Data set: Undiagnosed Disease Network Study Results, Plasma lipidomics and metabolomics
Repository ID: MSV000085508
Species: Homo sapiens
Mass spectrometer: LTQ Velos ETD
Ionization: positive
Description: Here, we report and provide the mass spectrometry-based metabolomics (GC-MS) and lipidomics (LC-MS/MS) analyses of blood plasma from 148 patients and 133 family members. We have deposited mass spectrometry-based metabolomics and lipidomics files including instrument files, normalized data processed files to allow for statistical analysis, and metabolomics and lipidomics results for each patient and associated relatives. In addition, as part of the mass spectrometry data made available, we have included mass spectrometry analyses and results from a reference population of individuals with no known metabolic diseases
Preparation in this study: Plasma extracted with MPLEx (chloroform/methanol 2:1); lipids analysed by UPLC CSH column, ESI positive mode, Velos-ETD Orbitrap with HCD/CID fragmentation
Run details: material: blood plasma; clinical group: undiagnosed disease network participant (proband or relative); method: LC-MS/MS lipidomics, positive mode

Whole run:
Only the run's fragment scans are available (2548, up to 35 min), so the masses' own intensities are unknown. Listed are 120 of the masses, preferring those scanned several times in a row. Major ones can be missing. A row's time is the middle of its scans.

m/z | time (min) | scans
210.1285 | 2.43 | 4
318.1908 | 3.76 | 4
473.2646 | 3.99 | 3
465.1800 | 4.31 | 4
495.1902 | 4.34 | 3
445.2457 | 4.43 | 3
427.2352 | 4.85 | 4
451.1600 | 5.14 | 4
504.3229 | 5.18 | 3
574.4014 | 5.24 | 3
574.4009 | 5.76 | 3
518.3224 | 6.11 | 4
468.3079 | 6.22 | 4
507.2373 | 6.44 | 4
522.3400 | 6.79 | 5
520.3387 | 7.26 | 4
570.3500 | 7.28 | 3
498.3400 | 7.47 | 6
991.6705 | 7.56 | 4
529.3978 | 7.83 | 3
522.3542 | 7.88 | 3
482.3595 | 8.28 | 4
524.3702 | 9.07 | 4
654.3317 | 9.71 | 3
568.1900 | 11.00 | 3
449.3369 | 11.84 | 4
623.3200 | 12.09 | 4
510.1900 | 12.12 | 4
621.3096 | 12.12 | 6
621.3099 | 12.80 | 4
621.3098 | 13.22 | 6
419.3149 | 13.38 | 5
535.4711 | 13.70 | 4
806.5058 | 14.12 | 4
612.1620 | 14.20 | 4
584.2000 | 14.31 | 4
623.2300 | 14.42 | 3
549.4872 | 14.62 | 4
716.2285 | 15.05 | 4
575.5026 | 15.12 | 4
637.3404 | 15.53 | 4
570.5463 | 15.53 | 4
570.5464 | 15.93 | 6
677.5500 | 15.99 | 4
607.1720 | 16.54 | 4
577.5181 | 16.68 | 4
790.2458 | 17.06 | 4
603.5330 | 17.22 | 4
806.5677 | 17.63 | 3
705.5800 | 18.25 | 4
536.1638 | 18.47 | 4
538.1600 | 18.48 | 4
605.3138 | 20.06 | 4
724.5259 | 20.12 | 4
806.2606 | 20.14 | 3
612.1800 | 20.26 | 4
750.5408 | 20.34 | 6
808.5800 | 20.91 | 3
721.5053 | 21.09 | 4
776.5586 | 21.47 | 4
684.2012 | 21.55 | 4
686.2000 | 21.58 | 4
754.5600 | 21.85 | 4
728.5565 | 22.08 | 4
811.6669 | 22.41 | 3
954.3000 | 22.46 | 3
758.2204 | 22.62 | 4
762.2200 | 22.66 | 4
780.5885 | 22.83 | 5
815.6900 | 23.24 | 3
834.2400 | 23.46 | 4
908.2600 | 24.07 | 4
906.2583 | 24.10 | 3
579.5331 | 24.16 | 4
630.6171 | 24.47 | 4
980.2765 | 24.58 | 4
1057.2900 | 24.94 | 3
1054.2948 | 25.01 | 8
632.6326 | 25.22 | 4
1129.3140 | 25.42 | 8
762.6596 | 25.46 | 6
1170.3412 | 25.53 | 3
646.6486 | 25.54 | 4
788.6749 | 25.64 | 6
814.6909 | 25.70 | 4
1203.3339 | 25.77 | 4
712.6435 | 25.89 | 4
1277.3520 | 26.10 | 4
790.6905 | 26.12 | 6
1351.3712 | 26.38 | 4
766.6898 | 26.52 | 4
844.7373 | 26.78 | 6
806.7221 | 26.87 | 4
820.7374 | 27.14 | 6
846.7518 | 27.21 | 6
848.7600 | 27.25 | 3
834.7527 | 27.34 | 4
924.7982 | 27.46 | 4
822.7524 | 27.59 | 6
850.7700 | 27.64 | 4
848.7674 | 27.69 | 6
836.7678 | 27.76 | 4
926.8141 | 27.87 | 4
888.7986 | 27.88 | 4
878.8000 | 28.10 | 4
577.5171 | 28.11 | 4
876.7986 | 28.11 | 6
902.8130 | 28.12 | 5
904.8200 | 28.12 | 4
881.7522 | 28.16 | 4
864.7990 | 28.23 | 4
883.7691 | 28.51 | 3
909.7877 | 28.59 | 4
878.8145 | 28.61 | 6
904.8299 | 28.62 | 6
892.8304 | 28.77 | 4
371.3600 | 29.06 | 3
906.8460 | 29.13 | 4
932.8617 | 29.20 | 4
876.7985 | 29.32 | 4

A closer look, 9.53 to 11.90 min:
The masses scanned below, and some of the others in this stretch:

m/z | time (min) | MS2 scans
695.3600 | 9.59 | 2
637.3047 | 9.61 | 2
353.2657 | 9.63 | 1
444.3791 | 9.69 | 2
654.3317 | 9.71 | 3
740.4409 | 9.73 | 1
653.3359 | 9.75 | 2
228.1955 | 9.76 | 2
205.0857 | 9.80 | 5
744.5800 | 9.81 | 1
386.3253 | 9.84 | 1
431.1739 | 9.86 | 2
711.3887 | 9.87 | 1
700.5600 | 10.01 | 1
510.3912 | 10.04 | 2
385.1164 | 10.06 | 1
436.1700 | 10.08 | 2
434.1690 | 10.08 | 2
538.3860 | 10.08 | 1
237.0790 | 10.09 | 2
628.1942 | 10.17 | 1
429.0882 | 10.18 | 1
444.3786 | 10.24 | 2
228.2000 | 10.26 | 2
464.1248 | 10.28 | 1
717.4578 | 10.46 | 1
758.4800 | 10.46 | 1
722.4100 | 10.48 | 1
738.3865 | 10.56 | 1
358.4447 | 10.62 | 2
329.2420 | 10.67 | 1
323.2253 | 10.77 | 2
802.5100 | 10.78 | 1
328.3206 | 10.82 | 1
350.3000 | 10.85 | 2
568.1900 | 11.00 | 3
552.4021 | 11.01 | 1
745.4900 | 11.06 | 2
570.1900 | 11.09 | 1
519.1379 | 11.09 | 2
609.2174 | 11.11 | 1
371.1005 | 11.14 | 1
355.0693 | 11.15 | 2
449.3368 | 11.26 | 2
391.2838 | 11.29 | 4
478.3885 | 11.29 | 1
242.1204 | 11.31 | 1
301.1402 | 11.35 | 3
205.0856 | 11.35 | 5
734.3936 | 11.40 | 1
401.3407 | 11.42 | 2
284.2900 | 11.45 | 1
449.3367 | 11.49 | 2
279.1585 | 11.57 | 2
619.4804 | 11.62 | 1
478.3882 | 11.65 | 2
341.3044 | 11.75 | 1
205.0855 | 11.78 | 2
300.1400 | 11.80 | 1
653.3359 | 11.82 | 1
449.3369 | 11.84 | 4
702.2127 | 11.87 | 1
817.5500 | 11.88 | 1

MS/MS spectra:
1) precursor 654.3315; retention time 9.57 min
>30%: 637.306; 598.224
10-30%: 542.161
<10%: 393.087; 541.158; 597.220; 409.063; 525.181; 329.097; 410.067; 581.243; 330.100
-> Tentative composition C33H54NO8P2+. The call may need more than this one scan. Estimated probability 0.55.
Ranked candidates for C33H50O8P2 [M+NH4]+:
- 0.30 CC(C)(C)c1ccc(OP2(=O)OCC3(CO2)COP(=O)(Oc2ccc(C(C)(C)C)cc2C(C)(C)C)OC3)c(C(C)(C)C)c1
- 0.70 not listed
Assigned peaks:
- m/z 393.087 C15H23O8P2+
- m/z 637.306 C33H51O8P2+

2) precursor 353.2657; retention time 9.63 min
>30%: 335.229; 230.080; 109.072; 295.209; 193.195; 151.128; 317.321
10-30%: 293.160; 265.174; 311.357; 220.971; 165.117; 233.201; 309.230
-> Not annotated.

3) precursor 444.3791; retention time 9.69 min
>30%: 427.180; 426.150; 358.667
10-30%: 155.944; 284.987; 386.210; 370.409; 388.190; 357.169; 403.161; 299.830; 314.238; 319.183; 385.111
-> Tentative composition C24H50N3O4+. A better scan would help confirm this. Much of the strong signal is not assigned to this ion.

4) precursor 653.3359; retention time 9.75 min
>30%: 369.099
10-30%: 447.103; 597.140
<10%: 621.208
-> Formula candidates: C43H45N2O4+ 0.09.

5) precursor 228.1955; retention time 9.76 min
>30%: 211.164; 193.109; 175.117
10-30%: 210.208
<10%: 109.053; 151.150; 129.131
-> Composition C13H26NO2+; not identified further. A better scan would help confirm this. Much of the strong signal is not assigned to this ion.

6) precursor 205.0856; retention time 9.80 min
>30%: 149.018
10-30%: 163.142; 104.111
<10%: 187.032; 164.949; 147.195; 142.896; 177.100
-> Tentative composition C12H13O3+. A better scan would help confirm this. Much of the strong signal is not assigned to this ion.

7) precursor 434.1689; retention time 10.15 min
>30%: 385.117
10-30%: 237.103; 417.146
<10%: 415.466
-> Best formula C20H30NO6P as [M+Na]+; not identified further.

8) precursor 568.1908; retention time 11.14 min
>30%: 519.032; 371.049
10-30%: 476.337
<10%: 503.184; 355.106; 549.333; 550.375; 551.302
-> Reads as siloxane background ion. A better scan would help confirm this. Estimated probability 0.93.

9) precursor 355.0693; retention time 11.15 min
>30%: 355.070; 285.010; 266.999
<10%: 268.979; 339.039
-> Reads as siloxane background ion. Estimated probability 0.95.

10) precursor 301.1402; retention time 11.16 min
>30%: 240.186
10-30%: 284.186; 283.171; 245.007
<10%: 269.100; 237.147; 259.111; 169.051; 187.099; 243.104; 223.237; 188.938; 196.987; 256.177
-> Composition C16H22NaO4+; not identified further. Another ion of the same compound would help confirm this.

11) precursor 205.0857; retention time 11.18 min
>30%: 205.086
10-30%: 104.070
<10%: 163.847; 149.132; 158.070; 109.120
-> Tentative composition C12H13O3+. A better scan would help confirm this.

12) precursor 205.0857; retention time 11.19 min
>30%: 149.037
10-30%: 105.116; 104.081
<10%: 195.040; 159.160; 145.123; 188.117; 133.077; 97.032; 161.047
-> Tentative composition C12H13O3+. A better scan would help confirm this. Much of the strong signal is not assigned to this ion.

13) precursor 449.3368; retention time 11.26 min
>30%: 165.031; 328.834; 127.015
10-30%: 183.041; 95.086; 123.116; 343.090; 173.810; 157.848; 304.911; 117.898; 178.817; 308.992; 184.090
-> Tentative composition C26H45N2O4+. A better scan would help confirm this.

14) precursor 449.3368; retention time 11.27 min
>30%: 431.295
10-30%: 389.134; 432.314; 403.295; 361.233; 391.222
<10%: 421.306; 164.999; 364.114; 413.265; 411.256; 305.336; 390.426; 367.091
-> Tentative composition C26H45N2O4+. A better scan would help confirm this. Much of the strong signal is not assigned to this ion.

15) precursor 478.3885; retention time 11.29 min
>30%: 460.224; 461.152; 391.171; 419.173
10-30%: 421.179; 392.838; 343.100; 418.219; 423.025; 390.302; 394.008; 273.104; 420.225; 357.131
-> Tentative composition C29H52NO4+. Much of the strong signal is not assigned to this ion.

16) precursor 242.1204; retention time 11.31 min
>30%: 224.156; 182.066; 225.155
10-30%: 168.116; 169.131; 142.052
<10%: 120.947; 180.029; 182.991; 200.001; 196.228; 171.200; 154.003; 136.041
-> Tentative composition C12H20NO2S+. A better scan would help confirm this. Much of the strong signal is not assigned to this ion.

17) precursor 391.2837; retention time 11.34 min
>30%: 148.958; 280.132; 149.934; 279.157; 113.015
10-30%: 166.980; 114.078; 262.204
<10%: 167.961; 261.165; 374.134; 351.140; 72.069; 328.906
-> Tentative composition C24H39O4+. A better scan would help confirm this. Much of the strong signal is not assigned to this ion.

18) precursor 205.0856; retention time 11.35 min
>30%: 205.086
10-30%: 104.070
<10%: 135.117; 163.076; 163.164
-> Tentative composition C12H13O3+. A better scan would help confirm this.

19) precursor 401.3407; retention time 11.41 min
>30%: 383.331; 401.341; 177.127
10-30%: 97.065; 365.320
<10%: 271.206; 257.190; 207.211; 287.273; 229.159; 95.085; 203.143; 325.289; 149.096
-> C27H44O2, [M+H]+: 7-alpha-hydroxy-4-cholesten-3-one or an isomer (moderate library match). C12C(O)CC3=CC(=O)CCC3(C)C1CCC1(C)C(C(C)CCCC(C)C)CCC21 Alternative with the same formula: 7alpha-Hydroxy-4-cholesten-3-one (CC(C)CCCC(C)C1CCC2C3C(O)C=C4CC(=O)CCC4(C)C3CCC12C). Class: Steroids and steroid derivatives.
Assigned peaks:
- m/z 95.085 C7H11+
- m/z 97.065 C6H9O+
- m/z 149.096 C10H13O+
- m/z 177.127 C12H17O+
- m/z 203.143 C14H19O+
- m/z 207.211 C15H27+
- m/z 229.159 C16H21O+
- m/z 257.190 C18H25O+
- m/z 271.206 C19H27O+
- m/z 287.273 C21H35+
- m/z 325.289 C24H37+
- m/z 365.320 C27H41+
- m/z 383.331 C27H43O+
- m/z 401.341 precursor

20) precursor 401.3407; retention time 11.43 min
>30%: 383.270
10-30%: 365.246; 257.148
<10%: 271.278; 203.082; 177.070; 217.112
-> Composition C27H45O2+; not identified further. A better scan would help confirm this. Much of the strong signal is not assigned to this ion.

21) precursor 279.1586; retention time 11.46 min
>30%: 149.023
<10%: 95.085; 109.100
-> [M+H]+ of C16H22O4; a weak lead is Dibutyl phthalate, CCCCOC(=O)c1ccccc1C(=O)OCCCC or something close to it. Estimated probability 0.52. Likely class: Benzene and substituted derivatives.
Assigned peaks:
- m/z 149.023 C8H5O3+

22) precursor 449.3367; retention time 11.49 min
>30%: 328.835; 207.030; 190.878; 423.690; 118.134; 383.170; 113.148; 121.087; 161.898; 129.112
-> Tentative composition C26H45N2O4+. A better scan would help confirm this.

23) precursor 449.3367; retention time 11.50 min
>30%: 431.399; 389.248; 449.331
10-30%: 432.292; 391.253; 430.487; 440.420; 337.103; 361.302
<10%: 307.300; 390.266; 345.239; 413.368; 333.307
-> Tentative composition C26H45N2O4+. A better scan would help confirm this. Much of the strong signal is not assigned to this ion.

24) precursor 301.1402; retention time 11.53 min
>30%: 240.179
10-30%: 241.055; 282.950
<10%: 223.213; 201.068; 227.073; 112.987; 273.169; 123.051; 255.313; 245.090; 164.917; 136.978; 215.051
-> Tentative composition C16H22NaO4+. A better scan would help confirm this.

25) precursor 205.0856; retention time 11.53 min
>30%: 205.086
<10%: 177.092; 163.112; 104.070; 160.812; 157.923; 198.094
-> Tentative composition C12H13O3+. A better scan would help confirm this.

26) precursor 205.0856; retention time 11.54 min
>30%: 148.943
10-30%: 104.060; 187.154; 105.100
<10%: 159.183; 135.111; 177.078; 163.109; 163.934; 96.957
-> Tentative composition C12H13O3+. A better scan would help confirm this. Much of the strong signal is not assigned to this ion.

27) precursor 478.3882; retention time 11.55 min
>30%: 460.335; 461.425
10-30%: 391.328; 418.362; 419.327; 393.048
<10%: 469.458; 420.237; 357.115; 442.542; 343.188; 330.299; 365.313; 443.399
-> Tentative composition C29H52NO4+. Much of the strong signal is not assigned to this ion.

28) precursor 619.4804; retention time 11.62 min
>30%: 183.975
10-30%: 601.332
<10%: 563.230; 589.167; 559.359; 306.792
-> Tentative composition C33H68N2O6P+. A better scan would help confirm this.

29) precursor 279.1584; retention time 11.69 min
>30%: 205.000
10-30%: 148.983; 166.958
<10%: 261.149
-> Tentative composition C16H23O4+. Much of the strong signal is not assigned to this ion.

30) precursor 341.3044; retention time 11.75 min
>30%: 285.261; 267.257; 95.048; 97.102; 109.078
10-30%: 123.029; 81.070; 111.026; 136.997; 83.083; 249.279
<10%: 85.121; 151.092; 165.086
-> Tentative composition C21H41O3+. Much of the strong signal is not assigned to this ion.

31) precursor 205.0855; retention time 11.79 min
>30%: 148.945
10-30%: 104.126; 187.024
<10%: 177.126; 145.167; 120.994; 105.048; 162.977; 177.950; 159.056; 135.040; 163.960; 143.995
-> Tentative composition C12H13O3+. A better scan would help confirm this. Much of the strong signal is not assigned to this ion.

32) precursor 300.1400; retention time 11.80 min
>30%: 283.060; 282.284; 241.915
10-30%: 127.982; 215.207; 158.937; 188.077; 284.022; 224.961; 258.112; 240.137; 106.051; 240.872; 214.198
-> Tentative composition C10H18N7O4+. A better scan would help confirm this.

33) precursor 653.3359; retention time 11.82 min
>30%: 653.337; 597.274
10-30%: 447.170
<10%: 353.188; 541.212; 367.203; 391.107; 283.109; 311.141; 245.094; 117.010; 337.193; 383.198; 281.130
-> Losses from the precursor: C4H8 to 597.274. Formula candidates: C34H55O8P2+ 0.22.

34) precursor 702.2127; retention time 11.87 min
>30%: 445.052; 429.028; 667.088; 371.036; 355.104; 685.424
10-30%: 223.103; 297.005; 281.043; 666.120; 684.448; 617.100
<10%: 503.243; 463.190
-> Reads as siloxane background ion. A better scan would help confirm this. Estimated probability 0.93.

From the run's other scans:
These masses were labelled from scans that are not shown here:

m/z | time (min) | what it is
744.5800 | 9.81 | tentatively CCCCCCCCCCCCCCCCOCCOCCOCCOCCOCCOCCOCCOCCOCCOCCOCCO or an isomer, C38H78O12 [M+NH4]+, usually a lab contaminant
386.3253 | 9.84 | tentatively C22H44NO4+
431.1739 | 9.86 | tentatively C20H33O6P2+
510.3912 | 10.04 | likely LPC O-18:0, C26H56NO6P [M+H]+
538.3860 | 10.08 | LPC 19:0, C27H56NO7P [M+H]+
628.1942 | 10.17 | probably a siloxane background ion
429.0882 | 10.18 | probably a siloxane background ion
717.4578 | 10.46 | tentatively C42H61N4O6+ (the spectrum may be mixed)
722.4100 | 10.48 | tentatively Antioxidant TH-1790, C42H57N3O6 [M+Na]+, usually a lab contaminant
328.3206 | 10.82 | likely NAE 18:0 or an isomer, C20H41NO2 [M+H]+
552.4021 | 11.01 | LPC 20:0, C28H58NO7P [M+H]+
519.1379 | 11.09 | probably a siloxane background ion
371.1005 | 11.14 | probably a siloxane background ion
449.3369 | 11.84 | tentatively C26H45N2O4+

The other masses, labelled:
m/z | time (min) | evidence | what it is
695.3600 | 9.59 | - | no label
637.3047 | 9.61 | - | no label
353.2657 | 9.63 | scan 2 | no label
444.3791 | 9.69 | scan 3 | tentatively C24H50N3O4+ (the spectrum may be mixed)
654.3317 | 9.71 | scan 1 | tentatively C33H54NO8P2+
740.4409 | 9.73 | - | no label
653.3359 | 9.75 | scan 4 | no label
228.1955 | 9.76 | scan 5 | probably C13H26NO2+ (the spectrum may be mixed)
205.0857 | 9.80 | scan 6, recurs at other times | tentatively C12H13O3+ (the spectrum may be mixed) (perhaps background, or a peak's tail)
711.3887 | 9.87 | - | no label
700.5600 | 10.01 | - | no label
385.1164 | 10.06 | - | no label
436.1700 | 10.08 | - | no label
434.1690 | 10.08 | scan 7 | probably C20H30NO6P [M+Na]+
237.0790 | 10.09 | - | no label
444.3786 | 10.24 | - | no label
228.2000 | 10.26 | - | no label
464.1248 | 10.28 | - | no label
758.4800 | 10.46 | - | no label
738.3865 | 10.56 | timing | probably [M+K]+ of the molecule that gives 722.4100 (tentatively Antioxidant TH-1790), usually a lab contaminant
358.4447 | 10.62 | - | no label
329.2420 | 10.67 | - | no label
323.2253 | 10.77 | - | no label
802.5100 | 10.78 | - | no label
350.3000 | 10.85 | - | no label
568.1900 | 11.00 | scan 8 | probably a siloxane background ion
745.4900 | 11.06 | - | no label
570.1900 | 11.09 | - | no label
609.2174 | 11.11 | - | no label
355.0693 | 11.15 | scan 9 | probably a siloxane background ion
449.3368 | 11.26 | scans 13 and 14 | tentatively C26H45N2O4+
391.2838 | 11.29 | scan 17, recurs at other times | tentatively C24H39O4+ (the spectrum may be mixed) (perhaps background, or a peak's tail)
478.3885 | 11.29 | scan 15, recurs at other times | tentatively C29H52NO4+ (the spectrum may be mixed) (perhaps background, or a peak's tail)
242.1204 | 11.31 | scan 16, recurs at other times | tentatively C12H20NO2S+ (the spectrum may be mixed) (perhaps background, or a peak's tail)
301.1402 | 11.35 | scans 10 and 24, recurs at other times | probably C16H22NaO4+ (perhaps background, or a peak's tail)
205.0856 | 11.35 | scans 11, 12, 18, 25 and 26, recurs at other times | tentatively C12H13O3+ (perhaps background, or a peak's tail)
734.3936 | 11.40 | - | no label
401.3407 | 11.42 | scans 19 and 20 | tentatively 7-alpha-hydroxy-4-cholesten-3-one or an isomer, C27H44O2 [M+H]+
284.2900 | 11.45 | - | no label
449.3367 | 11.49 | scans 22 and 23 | tentatively C26H45N2O4+
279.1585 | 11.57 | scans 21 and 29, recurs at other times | tentatively Dibutyl phthalate or an isomer, C16H22O4 [M+H]+, usually a lab contaminant (perhaps background, or a peak's tail)
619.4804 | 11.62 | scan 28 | tentatively C33H68N2O6P+
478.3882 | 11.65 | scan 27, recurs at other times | tentatively C29H52NO4+ (the spectrum may be mixed) (perhaps background, or a peak's tail)
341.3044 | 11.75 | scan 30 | tentatively C21H41O3+ (the spectrum may be mixed)
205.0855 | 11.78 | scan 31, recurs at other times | tentatively C12H13O3+ (the spectrum may be mixed) (perhaps background, or a peak's tail)
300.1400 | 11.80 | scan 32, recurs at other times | tentatively C10H18N7O4+ (perhaps background, or a peak's tail)
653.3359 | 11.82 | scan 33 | no label
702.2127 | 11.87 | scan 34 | probably a siloxane background ion
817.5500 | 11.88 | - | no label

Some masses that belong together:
- At 10.48 min, 2 masses probably come from one molecule, tentatively Antioxidant TH-1790 (C42H57N3O6), usually a lab contaminant: 722.4100 [M+Na]+ and 738.3865 [M+K]+.